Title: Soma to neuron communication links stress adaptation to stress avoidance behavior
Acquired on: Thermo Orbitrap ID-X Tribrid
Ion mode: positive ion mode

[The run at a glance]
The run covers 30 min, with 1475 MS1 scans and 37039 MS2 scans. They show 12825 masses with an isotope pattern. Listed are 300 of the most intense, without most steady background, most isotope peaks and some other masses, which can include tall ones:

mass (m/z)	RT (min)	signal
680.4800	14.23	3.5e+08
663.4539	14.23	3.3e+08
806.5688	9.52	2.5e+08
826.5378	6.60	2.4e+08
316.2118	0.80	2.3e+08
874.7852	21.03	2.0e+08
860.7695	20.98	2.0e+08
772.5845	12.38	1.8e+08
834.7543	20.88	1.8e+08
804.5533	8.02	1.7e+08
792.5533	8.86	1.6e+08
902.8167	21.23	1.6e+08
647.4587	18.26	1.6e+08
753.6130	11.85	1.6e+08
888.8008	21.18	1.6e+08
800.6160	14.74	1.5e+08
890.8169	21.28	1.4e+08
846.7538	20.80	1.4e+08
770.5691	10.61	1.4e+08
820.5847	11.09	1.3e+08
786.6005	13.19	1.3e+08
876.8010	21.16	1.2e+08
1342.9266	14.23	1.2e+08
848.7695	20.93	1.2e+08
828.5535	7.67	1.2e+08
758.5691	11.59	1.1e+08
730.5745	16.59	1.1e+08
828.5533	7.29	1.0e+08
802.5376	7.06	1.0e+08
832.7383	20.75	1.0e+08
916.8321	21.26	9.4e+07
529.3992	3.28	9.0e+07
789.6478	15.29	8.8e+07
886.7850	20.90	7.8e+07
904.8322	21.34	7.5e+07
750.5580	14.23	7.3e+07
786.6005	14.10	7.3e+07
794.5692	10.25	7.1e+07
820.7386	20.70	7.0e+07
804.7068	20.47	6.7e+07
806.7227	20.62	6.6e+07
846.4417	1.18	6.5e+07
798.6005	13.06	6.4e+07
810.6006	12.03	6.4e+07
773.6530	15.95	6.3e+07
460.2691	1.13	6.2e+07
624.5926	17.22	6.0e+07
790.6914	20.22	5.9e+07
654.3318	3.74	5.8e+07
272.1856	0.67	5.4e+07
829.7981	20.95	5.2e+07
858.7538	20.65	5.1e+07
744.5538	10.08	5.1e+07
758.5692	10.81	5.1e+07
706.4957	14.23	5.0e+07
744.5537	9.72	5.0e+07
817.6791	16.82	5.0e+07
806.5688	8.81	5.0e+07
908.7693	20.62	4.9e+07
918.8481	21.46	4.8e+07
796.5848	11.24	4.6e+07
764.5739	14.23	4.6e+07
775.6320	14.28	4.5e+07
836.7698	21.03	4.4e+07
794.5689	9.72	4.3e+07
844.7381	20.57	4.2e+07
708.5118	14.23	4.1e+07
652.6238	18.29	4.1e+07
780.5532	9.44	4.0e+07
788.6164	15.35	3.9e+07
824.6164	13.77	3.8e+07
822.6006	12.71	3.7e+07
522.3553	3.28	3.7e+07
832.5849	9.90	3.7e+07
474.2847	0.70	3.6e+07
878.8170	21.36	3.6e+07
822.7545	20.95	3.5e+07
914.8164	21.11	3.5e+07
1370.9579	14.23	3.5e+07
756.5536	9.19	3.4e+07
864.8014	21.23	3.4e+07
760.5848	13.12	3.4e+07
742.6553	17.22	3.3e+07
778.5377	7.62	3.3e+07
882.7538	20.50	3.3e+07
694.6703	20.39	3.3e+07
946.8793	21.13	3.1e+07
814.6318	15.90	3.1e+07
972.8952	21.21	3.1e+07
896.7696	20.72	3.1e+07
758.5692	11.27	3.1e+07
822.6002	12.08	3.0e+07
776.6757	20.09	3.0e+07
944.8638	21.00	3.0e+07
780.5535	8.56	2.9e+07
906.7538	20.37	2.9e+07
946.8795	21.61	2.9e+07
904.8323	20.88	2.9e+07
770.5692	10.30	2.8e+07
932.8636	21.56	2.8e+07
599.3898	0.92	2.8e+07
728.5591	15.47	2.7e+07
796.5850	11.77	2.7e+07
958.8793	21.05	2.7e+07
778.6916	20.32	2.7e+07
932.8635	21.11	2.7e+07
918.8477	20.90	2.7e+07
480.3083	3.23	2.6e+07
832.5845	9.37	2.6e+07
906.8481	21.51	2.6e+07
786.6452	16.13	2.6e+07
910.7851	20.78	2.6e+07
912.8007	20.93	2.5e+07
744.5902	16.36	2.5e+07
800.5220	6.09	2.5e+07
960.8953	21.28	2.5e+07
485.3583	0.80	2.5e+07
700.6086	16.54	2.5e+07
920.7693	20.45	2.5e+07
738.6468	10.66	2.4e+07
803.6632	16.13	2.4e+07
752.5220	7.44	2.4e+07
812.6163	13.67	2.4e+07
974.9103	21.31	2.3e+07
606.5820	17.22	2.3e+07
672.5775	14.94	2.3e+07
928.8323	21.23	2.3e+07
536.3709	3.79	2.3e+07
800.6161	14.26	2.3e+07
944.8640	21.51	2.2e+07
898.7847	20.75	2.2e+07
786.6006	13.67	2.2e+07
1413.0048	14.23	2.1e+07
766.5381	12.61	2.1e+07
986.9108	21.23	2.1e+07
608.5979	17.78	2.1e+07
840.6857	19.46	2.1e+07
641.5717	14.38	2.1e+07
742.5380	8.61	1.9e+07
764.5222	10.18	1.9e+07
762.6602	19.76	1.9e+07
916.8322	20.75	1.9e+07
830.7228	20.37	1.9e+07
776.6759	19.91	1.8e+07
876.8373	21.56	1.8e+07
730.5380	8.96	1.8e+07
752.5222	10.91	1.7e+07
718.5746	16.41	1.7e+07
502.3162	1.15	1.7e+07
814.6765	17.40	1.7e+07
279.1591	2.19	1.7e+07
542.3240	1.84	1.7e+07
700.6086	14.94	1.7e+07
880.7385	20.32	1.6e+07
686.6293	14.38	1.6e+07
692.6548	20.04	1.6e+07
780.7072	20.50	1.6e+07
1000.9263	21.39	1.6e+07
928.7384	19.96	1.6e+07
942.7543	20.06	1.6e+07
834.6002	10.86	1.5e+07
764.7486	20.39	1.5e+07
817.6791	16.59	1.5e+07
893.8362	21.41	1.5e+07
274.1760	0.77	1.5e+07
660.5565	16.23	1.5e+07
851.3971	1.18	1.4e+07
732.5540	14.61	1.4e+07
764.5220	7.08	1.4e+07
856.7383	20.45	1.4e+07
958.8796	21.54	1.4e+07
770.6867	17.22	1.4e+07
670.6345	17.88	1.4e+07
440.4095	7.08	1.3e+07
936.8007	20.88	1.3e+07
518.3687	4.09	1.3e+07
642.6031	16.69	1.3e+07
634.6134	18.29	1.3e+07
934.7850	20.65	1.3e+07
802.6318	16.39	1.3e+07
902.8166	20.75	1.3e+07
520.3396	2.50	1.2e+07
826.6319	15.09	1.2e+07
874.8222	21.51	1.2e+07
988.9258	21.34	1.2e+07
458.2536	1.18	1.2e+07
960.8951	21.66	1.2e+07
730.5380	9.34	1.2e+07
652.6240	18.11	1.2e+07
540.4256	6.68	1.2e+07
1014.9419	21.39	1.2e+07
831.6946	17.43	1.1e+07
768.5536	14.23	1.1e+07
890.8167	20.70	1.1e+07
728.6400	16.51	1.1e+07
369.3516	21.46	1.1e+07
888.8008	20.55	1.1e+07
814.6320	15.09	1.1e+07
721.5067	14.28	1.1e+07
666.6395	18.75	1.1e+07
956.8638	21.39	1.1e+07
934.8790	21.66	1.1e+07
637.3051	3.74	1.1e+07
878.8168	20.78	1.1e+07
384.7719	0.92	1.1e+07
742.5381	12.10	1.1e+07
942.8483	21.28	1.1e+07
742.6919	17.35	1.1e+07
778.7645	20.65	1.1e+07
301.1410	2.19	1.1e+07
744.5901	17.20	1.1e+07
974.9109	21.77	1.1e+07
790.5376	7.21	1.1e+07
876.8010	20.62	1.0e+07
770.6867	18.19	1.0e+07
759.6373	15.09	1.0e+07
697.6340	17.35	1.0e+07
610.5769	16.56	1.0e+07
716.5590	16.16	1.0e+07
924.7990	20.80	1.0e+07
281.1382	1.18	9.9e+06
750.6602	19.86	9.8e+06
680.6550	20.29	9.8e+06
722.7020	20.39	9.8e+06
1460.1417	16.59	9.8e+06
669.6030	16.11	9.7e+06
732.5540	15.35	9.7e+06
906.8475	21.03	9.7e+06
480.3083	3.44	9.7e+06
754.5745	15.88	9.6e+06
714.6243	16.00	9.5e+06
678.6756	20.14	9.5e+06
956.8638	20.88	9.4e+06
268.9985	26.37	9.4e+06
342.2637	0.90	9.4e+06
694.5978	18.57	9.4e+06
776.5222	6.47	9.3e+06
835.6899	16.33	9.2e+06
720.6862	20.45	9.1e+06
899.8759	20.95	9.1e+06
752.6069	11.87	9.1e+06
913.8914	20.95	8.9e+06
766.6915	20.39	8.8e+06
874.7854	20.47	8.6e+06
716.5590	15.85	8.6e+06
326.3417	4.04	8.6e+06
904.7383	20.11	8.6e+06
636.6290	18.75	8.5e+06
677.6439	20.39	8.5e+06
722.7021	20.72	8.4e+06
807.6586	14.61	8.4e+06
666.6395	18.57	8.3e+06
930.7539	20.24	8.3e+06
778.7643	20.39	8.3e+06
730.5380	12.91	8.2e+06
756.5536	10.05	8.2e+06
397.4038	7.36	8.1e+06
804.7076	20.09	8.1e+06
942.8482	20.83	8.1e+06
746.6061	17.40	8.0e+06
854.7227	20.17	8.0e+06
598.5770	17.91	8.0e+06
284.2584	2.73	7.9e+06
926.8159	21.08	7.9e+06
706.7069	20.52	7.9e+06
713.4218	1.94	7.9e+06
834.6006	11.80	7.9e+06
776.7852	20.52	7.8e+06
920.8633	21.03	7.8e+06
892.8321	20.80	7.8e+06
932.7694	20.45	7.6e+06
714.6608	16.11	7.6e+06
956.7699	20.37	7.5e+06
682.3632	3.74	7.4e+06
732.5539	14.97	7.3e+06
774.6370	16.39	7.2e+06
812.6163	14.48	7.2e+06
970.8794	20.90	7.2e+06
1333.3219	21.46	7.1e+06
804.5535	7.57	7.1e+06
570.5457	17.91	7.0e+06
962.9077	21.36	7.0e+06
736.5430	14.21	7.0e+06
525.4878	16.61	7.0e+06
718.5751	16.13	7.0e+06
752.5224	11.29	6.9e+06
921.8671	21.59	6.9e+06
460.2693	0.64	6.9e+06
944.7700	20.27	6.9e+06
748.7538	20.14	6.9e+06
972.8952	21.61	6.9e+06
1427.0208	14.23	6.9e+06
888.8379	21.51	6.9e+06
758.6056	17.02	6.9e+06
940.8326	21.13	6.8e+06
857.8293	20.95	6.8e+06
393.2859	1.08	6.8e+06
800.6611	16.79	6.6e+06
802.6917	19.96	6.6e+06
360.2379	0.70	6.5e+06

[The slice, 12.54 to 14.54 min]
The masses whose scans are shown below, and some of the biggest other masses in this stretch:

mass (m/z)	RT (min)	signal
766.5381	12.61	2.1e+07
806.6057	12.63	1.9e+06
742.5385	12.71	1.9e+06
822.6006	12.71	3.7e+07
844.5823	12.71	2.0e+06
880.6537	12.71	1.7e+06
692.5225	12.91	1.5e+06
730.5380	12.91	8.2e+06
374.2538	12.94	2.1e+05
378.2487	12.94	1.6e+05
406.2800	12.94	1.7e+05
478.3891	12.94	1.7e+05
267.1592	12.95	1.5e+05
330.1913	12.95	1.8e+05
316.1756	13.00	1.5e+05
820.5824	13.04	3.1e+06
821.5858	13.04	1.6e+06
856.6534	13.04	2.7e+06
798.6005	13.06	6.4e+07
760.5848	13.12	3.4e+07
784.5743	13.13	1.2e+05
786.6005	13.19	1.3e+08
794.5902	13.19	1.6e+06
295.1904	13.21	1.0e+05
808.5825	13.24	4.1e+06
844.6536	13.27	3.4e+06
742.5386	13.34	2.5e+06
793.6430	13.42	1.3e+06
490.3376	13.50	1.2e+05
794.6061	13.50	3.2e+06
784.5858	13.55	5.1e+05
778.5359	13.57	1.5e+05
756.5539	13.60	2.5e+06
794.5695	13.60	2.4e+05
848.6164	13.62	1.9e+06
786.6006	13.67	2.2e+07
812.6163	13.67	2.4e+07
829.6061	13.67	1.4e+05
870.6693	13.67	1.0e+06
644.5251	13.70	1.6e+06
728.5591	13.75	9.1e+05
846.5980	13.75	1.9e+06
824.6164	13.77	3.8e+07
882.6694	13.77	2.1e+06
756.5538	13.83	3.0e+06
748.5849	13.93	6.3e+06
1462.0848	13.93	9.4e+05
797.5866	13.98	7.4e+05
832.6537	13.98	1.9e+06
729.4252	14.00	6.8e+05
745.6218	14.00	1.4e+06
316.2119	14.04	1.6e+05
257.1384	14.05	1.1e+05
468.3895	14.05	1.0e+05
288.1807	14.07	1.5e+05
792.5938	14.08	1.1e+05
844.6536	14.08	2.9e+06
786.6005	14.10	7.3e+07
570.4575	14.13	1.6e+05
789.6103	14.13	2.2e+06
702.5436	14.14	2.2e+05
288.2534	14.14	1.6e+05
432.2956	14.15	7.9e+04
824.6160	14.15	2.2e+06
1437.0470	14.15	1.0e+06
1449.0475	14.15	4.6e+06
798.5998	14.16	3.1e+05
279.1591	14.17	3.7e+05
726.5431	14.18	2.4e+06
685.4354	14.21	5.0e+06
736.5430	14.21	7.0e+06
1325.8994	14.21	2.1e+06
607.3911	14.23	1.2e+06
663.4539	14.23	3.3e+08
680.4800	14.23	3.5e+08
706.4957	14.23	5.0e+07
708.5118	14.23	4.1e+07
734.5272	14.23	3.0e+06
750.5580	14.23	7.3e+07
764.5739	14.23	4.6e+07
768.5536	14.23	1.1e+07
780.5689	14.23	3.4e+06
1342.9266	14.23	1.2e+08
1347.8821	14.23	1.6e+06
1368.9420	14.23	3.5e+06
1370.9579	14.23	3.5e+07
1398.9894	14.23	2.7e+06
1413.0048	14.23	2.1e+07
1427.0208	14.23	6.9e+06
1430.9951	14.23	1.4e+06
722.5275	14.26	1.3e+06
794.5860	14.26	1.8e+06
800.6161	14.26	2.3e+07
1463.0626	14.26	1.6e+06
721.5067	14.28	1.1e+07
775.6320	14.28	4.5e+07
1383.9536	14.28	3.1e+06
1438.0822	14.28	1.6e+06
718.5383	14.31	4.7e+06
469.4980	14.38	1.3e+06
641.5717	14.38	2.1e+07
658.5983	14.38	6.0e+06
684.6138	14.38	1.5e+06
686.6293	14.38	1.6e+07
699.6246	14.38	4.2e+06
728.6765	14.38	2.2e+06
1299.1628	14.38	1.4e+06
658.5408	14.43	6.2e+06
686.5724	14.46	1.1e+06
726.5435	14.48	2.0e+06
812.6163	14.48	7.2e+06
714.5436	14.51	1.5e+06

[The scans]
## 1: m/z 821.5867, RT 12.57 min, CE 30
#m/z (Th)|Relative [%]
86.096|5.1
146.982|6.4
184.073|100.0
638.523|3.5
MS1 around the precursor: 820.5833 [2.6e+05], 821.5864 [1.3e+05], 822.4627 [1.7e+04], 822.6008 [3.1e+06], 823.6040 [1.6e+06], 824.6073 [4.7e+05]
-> Best ion formula, uncertain: C47H83NO8P+.

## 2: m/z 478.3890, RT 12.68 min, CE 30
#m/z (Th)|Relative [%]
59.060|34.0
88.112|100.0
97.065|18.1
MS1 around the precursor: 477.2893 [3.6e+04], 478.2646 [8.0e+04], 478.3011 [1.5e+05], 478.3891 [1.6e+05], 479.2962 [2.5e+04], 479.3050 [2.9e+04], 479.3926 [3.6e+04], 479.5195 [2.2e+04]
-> Best ion formula, uncertain: C29H52NO4+. The spectrum may be mixed.
Annotated peaks:
  88.112 C5H14N+
  97.065 C6H9O+

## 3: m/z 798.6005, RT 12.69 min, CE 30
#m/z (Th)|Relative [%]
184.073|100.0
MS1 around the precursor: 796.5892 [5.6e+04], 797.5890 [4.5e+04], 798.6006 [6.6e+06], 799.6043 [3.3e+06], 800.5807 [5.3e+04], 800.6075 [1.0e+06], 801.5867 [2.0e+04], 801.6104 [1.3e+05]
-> Best ion formula, uncertain: C45H85NO8P+.
Annotated peaks:
  184.073 C5H15NO4P+

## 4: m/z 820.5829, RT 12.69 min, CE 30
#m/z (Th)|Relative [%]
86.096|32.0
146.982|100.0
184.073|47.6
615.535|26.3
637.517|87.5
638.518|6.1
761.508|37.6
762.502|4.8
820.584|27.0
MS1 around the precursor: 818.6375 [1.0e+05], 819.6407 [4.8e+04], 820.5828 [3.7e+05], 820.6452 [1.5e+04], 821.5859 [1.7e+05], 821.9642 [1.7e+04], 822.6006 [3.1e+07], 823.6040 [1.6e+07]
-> Best ion formula, uncertain: C45H84NNaO8P+.
Annotated peaks:
  86.096 C5H12N+
  146.982 C2H5NaO4P+
  615.535 C40H71O4+
  761.508 C42H75NaO8P+
  762.502 C41H74NNaO8P+
  820.584 precursor

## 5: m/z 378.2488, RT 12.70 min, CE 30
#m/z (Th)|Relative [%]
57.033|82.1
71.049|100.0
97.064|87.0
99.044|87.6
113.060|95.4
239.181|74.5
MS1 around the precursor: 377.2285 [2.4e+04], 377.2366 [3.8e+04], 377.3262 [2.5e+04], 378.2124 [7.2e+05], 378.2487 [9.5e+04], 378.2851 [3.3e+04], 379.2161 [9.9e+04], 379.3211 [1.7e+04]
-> Best ion formula, uncertain: C18H36NO7+. The spectrum may be mixed.
Annotated peaks:
  57.033 C3H5O+
  71.049 C4H7O+
  97.064 C6H9O+
  99.044 C5H7O2+
  113.060 C6H9O2+

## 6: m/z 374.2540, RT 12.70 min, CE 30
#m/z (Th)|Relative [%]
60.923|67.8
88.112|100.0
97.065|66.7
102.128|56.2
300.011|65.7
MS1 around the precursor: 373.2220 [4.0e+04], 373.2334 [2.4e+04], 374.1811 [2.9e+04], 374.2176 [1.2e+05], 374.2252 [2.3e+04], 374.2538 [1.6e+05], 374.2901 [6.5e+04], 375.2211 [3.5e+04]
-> Best ion formula, uncertain: C19H36NO6+. This scan alone may not settle the call. The spectrum may be mixed.
Annotated peaks:
  88.112 C5H14N+
  97.065 C6H9O+
  102.128 C6H16N+

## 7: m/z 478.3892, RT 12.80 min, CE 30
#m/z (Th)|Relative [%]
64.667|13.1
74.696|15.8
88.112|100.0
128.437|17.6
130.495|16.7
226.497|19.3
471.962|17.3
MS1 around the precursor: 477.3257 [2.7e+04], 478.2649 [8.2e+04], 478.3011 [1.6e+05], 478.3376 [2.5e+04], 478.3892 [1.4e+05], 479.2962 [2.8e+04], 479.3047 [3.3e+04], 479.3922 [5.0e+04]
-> Best ion formula, uncertain: C29H52NO4+. Likely class: Steroids and steroid derivatives. This scan alone may not settle the call. The spectrum may be mixed.
Annotated peaks:
  88.112 C5H14N+

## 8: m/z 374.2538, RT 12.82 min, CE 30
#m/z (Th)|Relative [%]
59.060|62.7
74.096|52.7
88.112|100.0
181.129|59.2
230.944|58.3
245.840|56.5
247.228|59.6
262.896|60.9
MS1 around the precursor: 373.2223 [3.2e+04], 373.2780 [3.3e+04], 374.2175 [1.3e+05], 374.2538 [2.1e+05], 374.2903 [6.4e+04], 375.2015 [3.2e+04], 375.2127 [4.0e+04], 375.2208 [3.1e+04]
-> Best ion formula, uncertain: C19H36NO6+. This scan alone may not settle the call. Some main peaks are unassigned, so the spectrum may be mixed. The spectrum may be mixed.

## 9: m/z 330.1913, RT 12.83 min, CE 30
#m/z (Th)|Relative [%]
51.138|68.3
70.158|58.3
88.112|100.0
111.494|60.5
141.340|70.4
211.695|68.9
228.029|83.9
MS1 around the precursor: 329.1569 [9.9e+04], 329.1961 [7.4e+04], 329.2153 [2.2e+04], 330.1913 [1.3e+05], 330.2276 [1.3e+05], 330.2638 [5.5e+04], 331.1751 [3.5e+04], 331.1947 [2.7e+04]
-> Best ion formula, uncertain: C16H28NO6+. This scan alone may not settle the call. Some main peaks are unassigned, so the spectrum may be mixed. The spectrum may be mixed.

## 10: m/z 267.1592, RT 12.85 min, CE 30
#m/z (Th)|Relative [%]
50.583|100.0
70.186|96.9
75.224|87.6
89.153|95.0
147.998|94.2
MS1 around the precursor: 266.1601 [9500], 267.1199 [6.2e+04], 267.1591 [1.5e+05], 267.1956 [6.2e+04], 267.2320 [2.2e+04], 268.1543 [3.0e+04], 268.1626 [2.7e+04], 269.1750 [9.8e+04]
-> Composition C15H23O4+; not identified further. This scan alone may not settle the call. Some main peaks are unassigned, so the spectrum may be mixed.

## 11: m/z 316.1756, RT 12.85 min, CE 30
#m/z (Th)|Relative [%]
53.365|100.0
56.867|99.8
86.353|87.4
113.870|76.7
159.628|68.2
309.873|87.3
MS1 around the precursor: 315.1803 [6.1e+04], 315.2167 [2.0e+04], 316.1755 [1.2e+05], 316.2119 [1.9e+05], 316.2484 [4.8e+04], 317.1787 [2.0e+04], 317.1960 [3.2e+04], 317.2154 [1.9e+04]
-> Best ion formula, uncertain: C15H26NO6+. This scan alone may not settle the call. Some main peaks are unassigned, so the spectrum may be mixed. The spectrum may be mixed.

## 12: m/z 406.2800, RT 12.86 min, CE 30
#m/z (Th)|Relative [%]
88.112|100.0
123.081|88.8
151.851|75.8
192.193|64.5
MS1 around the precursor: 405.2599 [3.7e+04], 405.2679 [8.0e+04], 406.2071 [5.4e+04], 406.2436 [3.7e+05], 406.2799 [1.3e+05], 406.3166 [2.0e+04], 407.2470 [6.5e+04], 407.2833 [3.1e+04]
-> Best ion formula, uncertain: C20H40NO7+. This scan alone may not settle the call. The spectrum may be mixed.
Annotated peaks:
  88.112 C5H14N+
  123.081 C8H11O+

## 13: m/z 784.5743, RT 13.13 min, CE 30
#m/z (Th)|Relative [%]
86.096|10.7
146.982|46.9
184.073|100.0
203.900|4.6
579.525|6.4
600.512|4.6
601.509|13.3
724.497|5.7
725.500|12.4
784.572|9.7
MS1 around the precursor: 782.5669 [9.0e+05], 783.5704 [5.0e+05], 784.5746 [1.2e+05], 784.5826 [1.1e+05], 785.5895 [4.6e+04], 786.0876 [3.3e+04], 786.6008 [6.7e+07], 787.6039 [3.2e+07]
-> Best ion formula, uncertain: C42H82NNaO8P+. What was isolated is the M+2 isotope of that ion.

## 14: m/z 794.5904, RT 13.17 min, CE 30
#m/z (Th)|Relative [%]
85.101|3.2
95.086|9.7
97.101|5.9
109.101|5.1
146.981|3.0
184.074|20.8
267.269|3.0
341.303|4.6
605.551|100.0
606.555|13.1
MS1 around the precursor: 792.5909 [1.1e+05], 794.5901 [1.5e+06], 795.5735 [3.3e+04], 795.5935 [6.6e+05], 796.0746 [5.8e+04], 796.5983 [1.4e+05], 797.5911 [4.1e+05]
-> Composition C42H85NO10P+; not identified further. Likely class: Glycerophospholipids.
Annotated peaks:
  95.086 C7H11+
  97.101 C7H13+
  109.101 C8H13+
  184.074 C5H15NO4P+
  341.303 C21H41O3+
  605.551 C39H73O4+

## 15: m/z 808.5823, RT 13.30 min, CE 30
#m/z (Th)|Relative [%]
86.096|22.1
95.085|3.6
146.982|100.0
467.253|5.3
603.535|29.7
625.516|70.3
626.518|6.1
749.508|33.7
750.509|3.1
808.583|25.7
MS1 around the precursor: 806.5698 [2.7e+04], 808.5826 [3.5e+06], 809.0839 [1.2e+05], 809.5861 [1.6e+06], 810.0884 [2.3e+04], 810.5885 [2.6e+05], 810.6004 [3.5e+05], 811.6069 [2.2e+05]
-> Composition C44H84NNaO8P+; not identified further. Likely class: Glycerophospholipids.
Annotated peaks:
  86.096 C5H12N+
  146.982 C2H5NaO4P+
  467.253 C23H41NaO6P+
  603.535 C39H71O4+
  749.508 C41H75NaO8P+
  808.583 precursor

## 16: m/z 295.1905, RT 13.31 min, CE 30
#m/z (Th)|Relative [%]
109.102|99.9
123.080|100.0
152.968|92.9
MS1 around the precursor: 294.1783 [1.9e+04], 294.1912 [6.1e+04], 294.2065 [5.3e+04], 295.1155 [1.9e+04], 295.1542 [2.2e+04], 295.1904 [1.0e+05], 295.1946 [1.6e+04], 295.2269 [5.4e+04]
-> Composition C17H27O4+; not identified further.
Annotated peaks:
  109.102 C8H13+
  123.080 C8H11O+

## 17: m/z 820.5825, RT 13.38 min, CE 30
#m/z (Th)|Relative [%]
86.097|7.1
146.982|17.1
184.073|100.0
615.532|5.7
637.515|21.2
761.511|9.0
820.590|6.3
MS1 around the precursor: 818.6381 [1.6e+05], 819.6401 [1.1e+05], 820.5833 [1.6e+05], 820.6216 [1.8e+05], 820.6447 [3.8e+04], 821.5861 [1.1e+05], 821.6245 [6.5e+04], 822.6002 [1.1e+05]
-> Composition C45H84NNaO8P+; not identified further. Another ion of the same compound would help confirm this.
Annotated peaks:
  86.097 C5H12N+
  146.982 C2H5NaO4P+
  820.590 precursor

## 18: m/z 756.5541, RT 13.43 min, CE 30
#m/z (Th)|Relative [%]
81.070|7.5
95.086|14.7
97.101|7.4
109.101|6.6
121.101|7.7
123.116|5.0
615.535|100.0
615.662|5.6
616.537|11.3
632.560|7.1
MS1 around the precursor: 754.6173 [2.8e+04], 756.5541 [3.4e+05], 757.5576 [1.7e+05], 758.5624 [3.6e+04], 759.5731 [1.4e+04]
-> [M+H]+ of PE 37:3, C42H78NO8P (rule-based lipid annotation).
Annotated peaks:
  81.070 C6H9+
  95.086 C7H11+
  97.101 C7H13+
  109.101 C8H13+
  121.101 C9H13+
  123.116 C9H15+
  615.535 C40H71O4+
  632.560 C40H74NO4+

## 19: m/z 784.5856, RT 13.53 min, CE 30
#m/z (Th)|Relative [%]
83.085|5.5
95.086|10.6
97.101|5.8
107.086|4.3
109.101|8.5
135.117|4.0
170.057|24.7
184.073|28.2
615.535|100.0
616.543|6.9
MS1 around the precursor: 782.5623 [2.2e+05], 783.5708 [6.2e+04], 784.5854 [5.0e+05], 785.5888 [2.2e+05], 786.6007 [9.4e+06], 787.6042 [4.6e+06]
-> Ion C44H83NO8P+, likely [M+H]+ of C44H82NO8P; structure open. Likely class: Glycerophospholipids.
Annotated peaks:
  83.085 C6H11+
  95.086 C7H11+
  97.101 C7H13+
  107.086 C8H11+
  109.101 C8H13+
  170.057 C4H13NO4P+
  184.073 C5H15NO4P+
  615.535 C40H71O4+
Structure candidates for C44H82NO8P [M+H]+, most likely first:
  CCCCCC=CCC=CCCCCCCCC(=O)OCC(COP(=O)(O)OCCN(C)C)OC(=O)CCCCCCCCC=CCCCCCCCC (in silico) 0.10
  none of these 0.90

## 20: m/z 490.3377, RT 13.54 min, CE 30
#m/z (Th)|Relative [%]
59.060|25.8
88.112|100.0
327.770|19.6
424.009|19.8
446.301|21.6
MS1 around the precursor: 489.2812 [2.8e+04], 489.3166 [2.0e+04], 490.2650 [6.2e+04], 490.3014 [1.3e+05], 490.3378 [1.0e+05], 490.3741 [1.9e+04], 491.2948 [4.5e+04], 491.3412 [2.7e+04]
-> Fragments with one fitting formula: 88.112 C5H14N+, 59.060 C2H7N2+. No confident formula. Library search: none. The spectrum may be mixed.

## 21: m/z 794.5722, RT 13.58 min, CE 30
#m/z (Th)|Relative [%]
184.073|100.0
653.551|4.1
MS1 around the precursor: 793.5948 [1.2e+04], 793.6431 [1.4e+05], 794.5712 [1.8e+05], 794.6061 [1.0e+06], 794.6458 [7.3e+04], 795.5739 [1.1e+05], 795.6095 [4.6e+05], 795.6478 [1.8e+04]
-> Ion C45H81NO8P+, likely [M+H]+ of C45H80NO8P; structure open.
Annotated peaks:
  184.073 C5H15NO4P+
  653.551 C43H73O4+

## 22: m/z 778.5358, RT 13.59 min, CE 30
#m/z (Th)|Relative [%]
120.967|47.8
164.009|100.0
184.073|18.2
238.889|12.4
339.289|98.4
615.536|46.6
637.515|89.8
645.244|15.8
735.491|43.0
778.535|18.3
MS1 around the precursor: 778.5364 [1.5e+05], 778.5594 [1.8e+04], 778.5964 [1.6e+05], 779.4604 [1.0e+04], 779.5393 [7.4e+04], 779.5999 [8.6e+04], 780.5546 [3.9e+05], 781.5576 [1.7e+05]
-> Appears at about the same time as scan 18, and the two masses fit one molecule, C42H78NO8P, as [M+H]+ there and [M+Na]+ here. So this ion is probably C42H78NNaO8P+.
Annotated peaks:
  164.009 C2H8NNaO4P+
  339.289 C21H39O3+
  637.515 C40H70NaO4+
  735.491 C40H73NaO8P+
  778.535 precursor

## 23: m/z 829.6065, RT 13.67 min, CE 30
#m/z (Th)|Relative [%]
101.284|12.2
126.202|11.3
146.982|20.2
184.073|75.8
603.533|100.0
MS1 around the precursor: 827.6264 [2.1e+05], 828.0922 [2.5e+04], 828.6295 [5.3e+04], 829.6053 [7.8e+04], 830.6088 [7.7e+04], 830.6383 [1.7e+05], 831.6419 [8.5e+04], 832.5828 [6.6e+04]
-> Best ion formula, uncertain: C45H86N2O9P+.
Annotated peaks:
  184.073 C5H15NO4P+
  603.533 C39H71O4+

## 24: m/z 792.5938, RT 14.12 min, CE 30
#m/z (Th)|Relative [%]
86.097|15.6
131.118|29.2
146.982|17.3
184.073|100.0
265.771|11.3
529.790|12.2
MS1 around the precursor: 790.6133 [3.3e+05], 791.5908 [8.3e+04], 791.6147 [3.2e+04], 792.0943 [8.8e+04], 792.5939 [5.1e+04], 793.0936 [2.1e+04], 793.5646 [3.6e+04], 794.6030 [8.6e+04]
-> Fragments with one fitting formula: 131.118 C6H15N2O+, 86.097 C5H12N+. No confident formula. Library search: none. The spectrum may be mixed.

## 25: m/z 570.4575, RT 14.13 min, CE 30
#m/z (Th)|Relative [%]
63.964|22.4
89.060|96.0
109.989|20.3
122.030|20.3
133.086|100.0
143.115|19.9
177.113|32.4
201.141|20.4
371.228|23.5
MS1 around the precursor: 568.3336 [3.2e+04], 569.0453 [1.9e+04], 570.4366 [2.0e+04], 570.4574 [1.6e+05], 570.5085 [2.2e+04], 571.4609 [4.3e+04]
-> Ion C29H64NO9+, likely [M+NH4]+ of C29H60O9; structure open. Likely class: Organooxygen compounds.
Annotated peaks:
  89.060 C4H9O2+
  133.086 C6H13O3+
  177.113 C8H17O4+
  371.228 C16H35O9+
Structure candidates for C29H60O9 [M+NH4]+, most likely first:
  CCCCCCCCCCCC(C)OCCOCCOCCOCCOCCOCCOCCOCCO 0.26
  CCCCCCCCCCCCCOCCOCCOCCOCCOCCOCCOCCOCCO 0.14
  CCCCCCCCCCC(CC)OCCOCCOCCOCCOCCOCCOCCOCCO (in silico) 0.04
  CCCCCCC(CCCCCC)OCCOCCOCCOCCOCCOCCOCCOCCO (in silico) 0.03
  none of these 0.53

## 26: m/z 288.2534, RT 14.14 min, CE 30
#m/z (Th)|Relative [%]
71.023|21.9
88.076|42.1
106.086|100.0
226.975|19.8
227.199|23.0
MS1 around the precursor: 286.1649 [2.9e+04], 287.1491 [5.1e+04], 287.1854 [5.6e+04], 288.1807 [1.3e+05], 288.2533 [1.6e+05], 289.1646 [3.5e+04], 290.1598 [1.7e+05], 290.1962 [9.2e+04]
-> [M+H]+ of C16H33NO3: Lauryl diethanolamide, CCCCCCCCCCCC(=O)N(CCO)CCO, or an isomer much like it. Likely class: Fatty Acyls.
Annotated peaks:
  88.076 C4H10NO+
  106.086 C4H12NO2+
  227.199 C14H27O2+
Structure candidates for C16H33NO3 [M+H]+, most likely first:
  Lauryl diethanolamide, CCCCCCCCCCCC(=O)N(CCO)CCO 0.16
  none of these 0.84

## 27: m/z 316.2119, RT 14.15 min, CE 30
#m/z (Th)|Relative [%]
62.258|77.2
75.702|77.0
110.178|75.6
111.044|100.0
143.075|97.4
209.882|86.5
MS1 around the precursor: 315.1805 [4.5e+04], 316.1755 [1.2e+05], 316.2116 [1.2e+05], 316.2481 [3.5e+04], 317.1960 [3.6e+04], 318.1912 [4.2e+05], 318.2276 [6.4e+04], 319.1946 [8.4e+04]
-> Composition C16H30NO5+; not identified further. Some main peaks are unassigned, so the spectrum may be mixed. The spectrum may be mixed.

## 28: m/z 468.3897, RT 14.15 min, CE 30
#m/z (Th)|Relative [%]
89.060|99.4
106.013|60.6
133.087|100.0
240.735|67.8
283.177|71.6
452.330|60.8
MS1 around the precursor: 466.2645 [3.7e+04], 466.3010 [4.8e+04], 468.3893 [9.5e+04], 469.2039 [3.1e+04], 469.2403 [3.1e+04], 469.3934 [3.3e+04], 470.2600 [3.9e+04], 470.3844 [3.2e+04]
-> Best ion formula, uncertain: C24H54NO7+.

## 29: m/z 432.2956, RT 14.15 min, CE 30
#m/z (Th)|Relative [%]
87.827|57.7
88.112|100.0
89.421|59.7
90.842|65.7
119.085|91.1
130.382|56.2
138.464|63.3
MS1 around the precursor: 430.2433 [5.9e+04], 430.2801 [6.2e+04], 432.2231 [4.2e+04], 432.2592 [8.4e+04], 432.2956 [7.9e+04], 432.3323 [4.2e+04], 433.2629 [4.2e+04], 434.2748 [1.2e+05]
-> Best ion formula, uncertain: C22H42NO7+. This scan alone may not settle the call. Some main peaks are unassigned, so the spectrum may be mixed. The spectrum may be mixed.

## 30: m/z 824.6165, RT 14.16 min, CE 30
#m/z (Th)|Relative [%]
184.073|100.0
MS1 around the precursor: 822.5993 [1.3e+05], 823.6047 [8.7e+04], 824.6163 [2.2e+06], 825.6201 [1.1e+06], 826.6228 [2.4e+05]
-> Ion C47H87NO8P+, likely [M+H]+ of C47H86NO8P; structure open. Likely class: Glycerophospholipids.
Annotated peaks:
  184.073 C5H15NO4P+

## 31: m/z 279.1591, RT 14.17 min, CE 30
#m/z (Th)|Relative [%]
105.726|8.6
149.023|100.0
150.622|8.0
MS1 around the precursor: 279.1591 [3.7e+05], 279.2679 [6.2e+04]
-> Tentatively Dibutyl phthalate, CCCCOC(=O)c1ccccc1C(=O)OCCCC or a related isomer (C16H22O4, [M+H]+). This scan alone may not settle the call.
Annotated peaks:
  149.023 C8H5O3+
Structure candidates for C16H22O4 [M+H]+, most likely first:
  Dibutyl phthalate, CCCCOC(=O)c1ccccc1C(=O)OCCCC 0.29
  Diisobutyl phthalate, CC(C)COC(=O)c1ccccc1C(=O)OCC(C)C 0.08
  Octyl hydrogen phthalate, CCCCCCCCOC(=O)c1ccccc1C(=O)O 0.05
  none of these 0.58

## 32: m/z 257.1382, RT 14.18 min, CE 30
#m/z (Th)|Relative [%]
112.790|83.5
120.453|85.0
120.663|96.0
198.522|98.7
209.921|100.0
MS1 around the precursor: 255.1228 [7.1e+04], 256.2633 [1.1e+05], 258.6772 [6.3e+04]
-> Best ion formula, uncertain: C13H21O5+. Another ion of the same compound would help confirm this. Some main peaks are unassigned, so the spectrum may be mixed.

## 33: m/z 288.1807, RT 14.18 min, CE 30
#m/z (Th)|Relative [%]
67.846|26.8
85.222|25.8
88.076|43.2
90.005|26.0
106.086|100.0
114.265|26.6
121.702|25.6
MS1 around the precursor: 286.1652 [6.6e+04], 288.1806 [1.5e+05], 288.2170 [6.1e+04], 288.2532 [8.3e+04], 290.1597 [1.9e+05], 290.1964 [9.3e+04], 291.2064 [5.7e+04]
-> Composition C14H26NO5+; not identified further.
Annotated peaks:
  88.076 C4H10NO+
  106.086 C4H12NO2+

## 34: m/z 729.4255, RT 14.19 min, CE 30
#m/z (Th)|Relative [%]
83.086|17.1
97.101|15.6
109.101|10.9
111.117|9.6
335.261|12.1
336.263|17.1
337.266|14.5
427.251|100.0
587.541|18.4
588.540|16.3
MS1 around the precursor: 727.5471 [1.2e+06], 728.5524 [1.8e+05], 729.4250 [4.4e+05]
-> Fragments with one fitting formula: 111.117 C8H15+, 109.101 C8H13+, 97.101 C7H13+, 83.086 C6H11+. No confident formula. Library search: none.

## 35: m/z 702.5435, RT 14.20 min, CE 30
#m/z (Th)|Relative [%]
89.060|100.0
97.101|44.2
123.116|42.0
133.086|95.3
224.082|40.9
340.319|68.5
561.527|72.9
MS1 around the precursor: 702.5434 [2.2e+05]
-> Best ion formula, uncertain: C39H77NO7P+.
Annotated peaks:
  97.101 C7H13+
  123.116 C9H15+
  224.082 C15H12O2+•

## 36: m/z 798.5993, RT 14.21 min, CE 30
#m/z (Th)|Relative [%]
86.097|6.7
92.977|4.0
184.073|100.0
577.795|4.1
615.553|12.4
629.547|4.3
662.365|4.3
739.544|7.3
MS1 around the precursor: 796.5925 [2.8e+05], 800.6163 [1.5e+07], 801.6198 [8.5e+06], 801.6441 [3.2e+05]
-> Best ion formula, uncertain: C45H85NO8P+.
Annotated peaks:
  86.097 C5H12N+
  184.073 C5H15NO4P+

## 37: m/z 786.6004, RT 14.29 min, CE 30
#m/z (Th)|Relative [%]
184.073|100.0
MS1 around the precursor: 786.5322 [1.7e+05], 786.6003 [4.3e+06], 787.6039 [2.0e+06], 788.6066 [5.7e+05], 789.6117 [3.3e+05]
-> Lipid: PC 36:2 (C44H84NO8P, [M+H]+).
Annotated peaks:
  184.073 C5H15NO4P+

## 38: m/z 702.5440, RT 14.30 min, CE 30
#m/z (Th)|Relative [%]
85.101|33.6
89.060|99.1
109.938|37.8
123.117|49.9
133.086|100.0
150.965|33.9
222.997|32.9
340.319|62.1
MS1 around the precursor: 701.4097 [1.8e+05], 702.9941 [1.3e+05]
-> Best ion formula, uncertain: C39H77NO7P+. Likely class: Glycerophospholipids. This scan alone may not settle the call.
Annotated peaks:
  85.101 C6H13+
  123.117 C9H15+

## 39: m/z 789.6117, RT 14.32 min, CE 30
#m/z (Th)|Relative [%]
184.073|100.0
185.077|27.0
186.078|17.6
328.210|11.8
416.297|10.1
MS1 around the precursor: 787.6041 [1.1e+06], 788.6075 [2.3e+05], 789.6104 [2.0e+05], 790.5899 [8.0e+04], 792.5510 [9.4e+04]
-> A weak lead: PC 33:0, C41H82NO8P, [M+CH3CN+H]+. Another ion of the same compound would help confirm this.
Annotated peaks:
  184.073 C5H15NO4P+

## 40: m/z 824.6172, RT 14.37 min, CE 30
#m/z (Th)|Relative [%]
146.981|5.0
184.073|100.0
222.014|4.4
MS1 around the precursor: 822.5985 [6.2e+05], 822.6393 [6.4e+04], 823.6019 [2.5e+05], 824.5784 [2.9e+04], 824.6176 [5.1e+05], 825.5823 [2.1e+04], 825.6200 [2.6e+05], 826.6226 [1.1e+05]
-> Best ion formula, uncertain: C47H87NO8P+.
Annotated peaks:
  184.073 C5H15NO4P+

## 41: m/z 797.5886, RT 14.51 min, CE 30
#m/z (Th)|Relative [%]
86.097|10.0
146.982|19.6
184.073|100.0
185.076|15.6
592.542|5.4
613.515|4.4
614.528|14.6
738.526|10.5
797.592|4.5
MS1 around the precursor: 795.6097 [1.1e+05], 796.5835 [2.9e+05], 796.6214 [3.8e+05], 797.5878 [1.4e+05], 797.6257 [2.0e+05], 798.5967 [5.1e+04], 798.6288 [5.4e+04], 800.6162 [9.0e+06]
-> Best ion formula, uncertain: C45H83NO8P+. The spectrum may be mixed.

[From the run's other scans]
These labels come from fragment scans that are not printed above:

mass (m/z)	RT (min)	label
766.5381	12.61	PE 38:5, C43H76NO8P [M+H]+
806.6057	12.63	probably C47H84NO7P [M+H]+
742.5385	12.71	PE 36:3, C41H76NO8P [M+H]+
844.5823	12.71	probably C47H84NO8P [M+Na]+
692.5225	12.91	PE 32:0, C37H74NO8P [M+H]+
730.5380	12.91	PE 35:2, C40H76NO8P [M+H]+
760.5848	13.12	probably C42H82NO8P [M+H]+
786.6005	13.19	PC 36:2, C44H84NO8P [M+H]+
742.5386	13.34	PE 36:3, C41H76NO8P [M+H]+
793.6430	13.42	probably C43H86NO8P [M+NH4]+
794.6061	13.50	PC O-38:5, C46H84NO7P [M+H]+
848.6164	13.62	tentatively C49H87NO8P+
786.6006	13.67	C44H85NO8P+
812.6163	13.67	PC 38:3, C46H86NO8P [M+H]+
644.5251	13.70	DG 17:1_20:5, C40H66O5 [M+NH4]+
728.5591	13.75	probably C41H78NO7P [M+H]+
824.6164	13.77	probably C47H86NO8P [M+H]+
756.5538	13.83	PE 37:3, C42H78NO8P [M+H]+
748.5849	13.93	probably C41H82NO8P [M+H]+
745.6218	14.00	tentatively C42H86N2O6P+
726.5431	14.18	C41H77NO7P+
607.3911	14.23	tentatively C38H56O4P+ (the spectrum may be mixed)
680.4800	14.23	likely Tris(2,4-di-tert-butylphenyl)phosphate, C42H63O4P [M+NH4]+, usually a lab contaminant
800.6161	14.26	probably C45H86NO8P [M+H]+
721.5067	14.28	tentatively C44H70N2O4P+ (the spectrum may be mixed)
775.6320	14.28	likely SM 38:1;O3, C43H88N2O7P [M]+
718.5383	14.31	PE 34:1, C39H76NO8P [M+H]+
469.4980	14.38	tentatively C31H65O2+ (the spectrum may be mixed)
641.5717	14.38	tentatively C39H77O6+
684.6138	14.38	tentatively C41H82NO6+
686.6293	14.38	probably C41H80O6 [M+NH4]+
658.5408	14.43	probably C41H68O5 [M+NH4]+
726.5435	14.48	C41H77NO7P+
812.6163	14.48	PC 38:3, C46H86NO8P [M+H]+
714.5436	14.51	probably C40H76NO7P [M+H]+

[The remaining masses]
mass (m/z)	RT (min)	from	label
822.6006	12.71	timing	probably [M+H]+ of the molecule that gives 844.5823 (C47H84NO8P)
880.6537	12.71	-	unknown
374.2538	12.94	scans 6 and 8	tentatively C19H36NO6+ (the spectrum may be mixed)
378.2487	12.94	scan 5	tentatively C18H36NO7+ (the spectrum may be mixed)
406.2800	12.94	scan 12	tentatively C20H40NO7+ (the spectrum may be mixed)
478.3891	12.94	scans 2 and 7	tentatively C29H52NO4+ (the spectrum may be mixed)
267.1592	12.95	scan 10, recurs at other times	probably C15H23O4+ (the spectrum may be mixed) (perhaps background, or a peak's tail)
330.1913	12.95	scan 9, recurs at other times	tentatively C16H28NO6+ (the spectrum may be mixed) (perhaps background, or a peak's tail)
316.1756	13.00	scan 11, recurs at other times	tentatively C15H26NO6+ (the spectrum may be mixed) (perhaps background, or a peak's tail)
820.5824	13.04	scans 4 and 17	tentatively C45H84NNaO8P+
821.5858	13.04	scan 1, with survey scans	probably an isotope peak of 820.5824
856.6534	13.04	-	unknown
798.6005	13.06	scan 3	tentatively C45H85NO8P+
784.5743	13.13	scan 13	perhaps an isotope peak of C42H82NNaO8P+
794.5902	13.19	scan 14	C42H85NO10P+
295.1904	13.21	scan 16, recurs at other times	C17H27O4+ (perhaps background, or a peak's tail)
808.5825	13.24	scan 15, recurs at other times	C44H84NNaO8P+ (perhaps background, or a peak's tail)
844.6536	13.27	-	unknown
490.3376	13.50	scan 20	unknown
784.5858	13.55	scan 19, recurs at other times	probably C44H82NO8P [M+H]+ (perhaps background, or a peak's tail)
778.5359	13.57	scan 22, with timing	probably [M+Na]+ of the molecule that gives 756.5539 (PE 37:3)
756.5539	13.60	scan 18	PE 37:3, C42H78NO8P [M+H]+
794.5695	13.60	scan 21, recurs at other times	probably C45H80NO8P [M+H]+ (perhaps background, or a peak's tail)
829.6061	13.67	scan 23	tentatively C45H86N2O9P+
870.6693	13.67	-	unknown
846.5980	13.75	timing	probably [M+Na]+ of the molecule that gives 824.6164 (C47H86NO8P)
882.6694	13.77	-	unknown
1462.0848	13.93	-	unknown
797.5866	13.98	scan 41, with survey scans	probably an isotope peak of 796.5825
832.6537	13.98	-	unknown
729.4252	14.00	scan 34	unknown
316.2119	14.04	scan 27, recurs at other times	probably C16H30NO5+ (the spectrum may be mixed) (perhaps background, or a peak's tail)
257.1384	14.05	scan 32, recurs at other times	tentatively C13H21O5+ (the spectrum may be mixed) (perhaps background, or a peak's tail)
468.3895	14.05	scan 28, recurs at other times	tentatively C24H54NO7+ (perhaps background, or a peak's tail)
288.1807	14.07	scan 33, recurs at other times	C14H26NO5+ (perhaps background, or a peak's tail)
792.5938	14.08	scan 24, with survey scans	probably an isotope peak of 792.0934
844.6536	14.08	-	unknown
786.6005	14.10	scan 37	PC 36:2, C44H84NO8P [M+H]+
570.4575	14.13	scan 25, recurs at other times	probably C29H60O9 [M+NH4]+ (perhaps background, or a peak's tail)
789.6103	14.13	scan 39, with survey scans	probably an isotope peak of 786.6005, and not the ion that its scan alone suggests
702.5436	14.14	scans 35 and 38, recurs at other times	tentatively C39H77NO7P+ (perhaps background, or a peak's tail)
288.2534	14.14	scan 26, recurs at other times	Lauryl diethanolamide or an isomer, C16H33NO3 [M+H]+, usually a lab contaminant (perhaps background, or a peak's tail)
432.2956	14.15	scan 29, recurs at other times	tentatively C22H42NO7+ (the spectrum may be mixed) (perhaps background, or a peak's tail)
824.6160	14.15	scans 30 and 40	probably C47H86NO8P [M+H]+
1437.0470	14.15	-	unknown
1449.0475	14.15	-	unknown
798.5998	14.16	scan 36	tentatively C45H85NO8P+
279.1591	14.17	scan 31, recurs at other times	tentatively Dibutyl phthalate or an isomer, C16H22O4 [M+H]+, usually a lab contaminant (perhaps background, or a peak's tail)
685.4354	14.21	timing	probably [M+Na]+ of the molecule that gives 680.4800 (likely Tris(2,4-di-tert-butylphenyl)phosphate), usually a lab contaminant
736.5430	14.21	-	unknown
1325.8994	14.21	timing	probably [2M+H]+ of the molecule that gives 680.4800 (likely Tris(2,4-di-tert-butylphenyl)phosphate), usually a lab contaminant
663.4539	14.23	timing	probably [M+H]+ of the molecule that gives 680.4800 (likely Tris(2,4-di-tert-butylphenyl)phosphate), usually a lab contaminant
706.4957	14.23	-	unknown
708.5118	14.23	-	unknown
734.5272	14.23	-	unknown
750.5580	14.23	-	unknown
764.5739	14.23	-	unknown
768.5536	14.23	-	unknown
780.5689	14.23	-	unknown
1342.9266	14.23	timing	probably [2M+NH4]+ of the molecule that gives 680.4800 (likely Tris(2,4-di-tert-butylphenyl)phosphate), usually a lab contaminant
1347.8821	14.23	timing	probably [2M+Na]+ of the molecule that gives 680.4800 (likely Tris(2,4-di-tert-butylphenyl)phosphate), usually a lab contaminant
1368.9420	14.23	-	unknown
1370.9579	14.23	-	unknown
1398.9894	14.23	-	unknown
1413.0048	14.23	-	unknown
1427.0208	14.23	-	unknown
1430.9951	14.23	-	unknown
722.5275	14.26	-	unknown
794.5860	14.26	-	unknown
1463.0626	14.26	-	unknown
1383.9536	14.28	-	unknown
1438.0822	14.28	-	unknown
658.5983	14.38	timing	probably [M+NH4]+ of the molecule that gives 641.5717 (tentatively C39H76O6)
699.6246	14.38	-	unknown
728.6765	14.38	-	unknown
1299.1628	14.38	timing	probably [2M+NH4]+ of the molecule that gives 641.5717 (tentatively C39H76O6)
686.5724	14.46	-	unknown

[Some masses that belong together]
- At 12.71 min, 2 masses probably come from one molecule, C47H84NO8P: 844.5823 [M+Na]+ and 822.6006 [M+H]+.
- At 13.60 min, 2 masses probably come from one molecule, PE 37:3 (C42H78NO8P): 756.5539 [M+H]+ and 778.5359 [M+Na]+.
- At 13.77 min, 2 masses probably come from one molecule, C47H86NO8P: 824.6164 [M+H]+ and 846.5980 [M+Na]+.
- At 14.23 min, 6 masses probably come from one molecule, likely Tris(2,4-di-tert-butylphenyl)phosphate (C42H63O4P), usually a lab contaminant: 680.4800 [M+NH4]+, 663.4539 [M+H]+, 685.4354 [M+Na]+, 1325.8994 [2M+H]+, 1347.8821 [2M+Na]+ and 1342.9266 [2M+NH4]+.
- At 14.38 min, 3 masses probably come from one molecule, C39H76O6: 641.5717 [M+H]+, 658.5983 [M+NH4]+ and 1299.1628 [2M+NH4]+.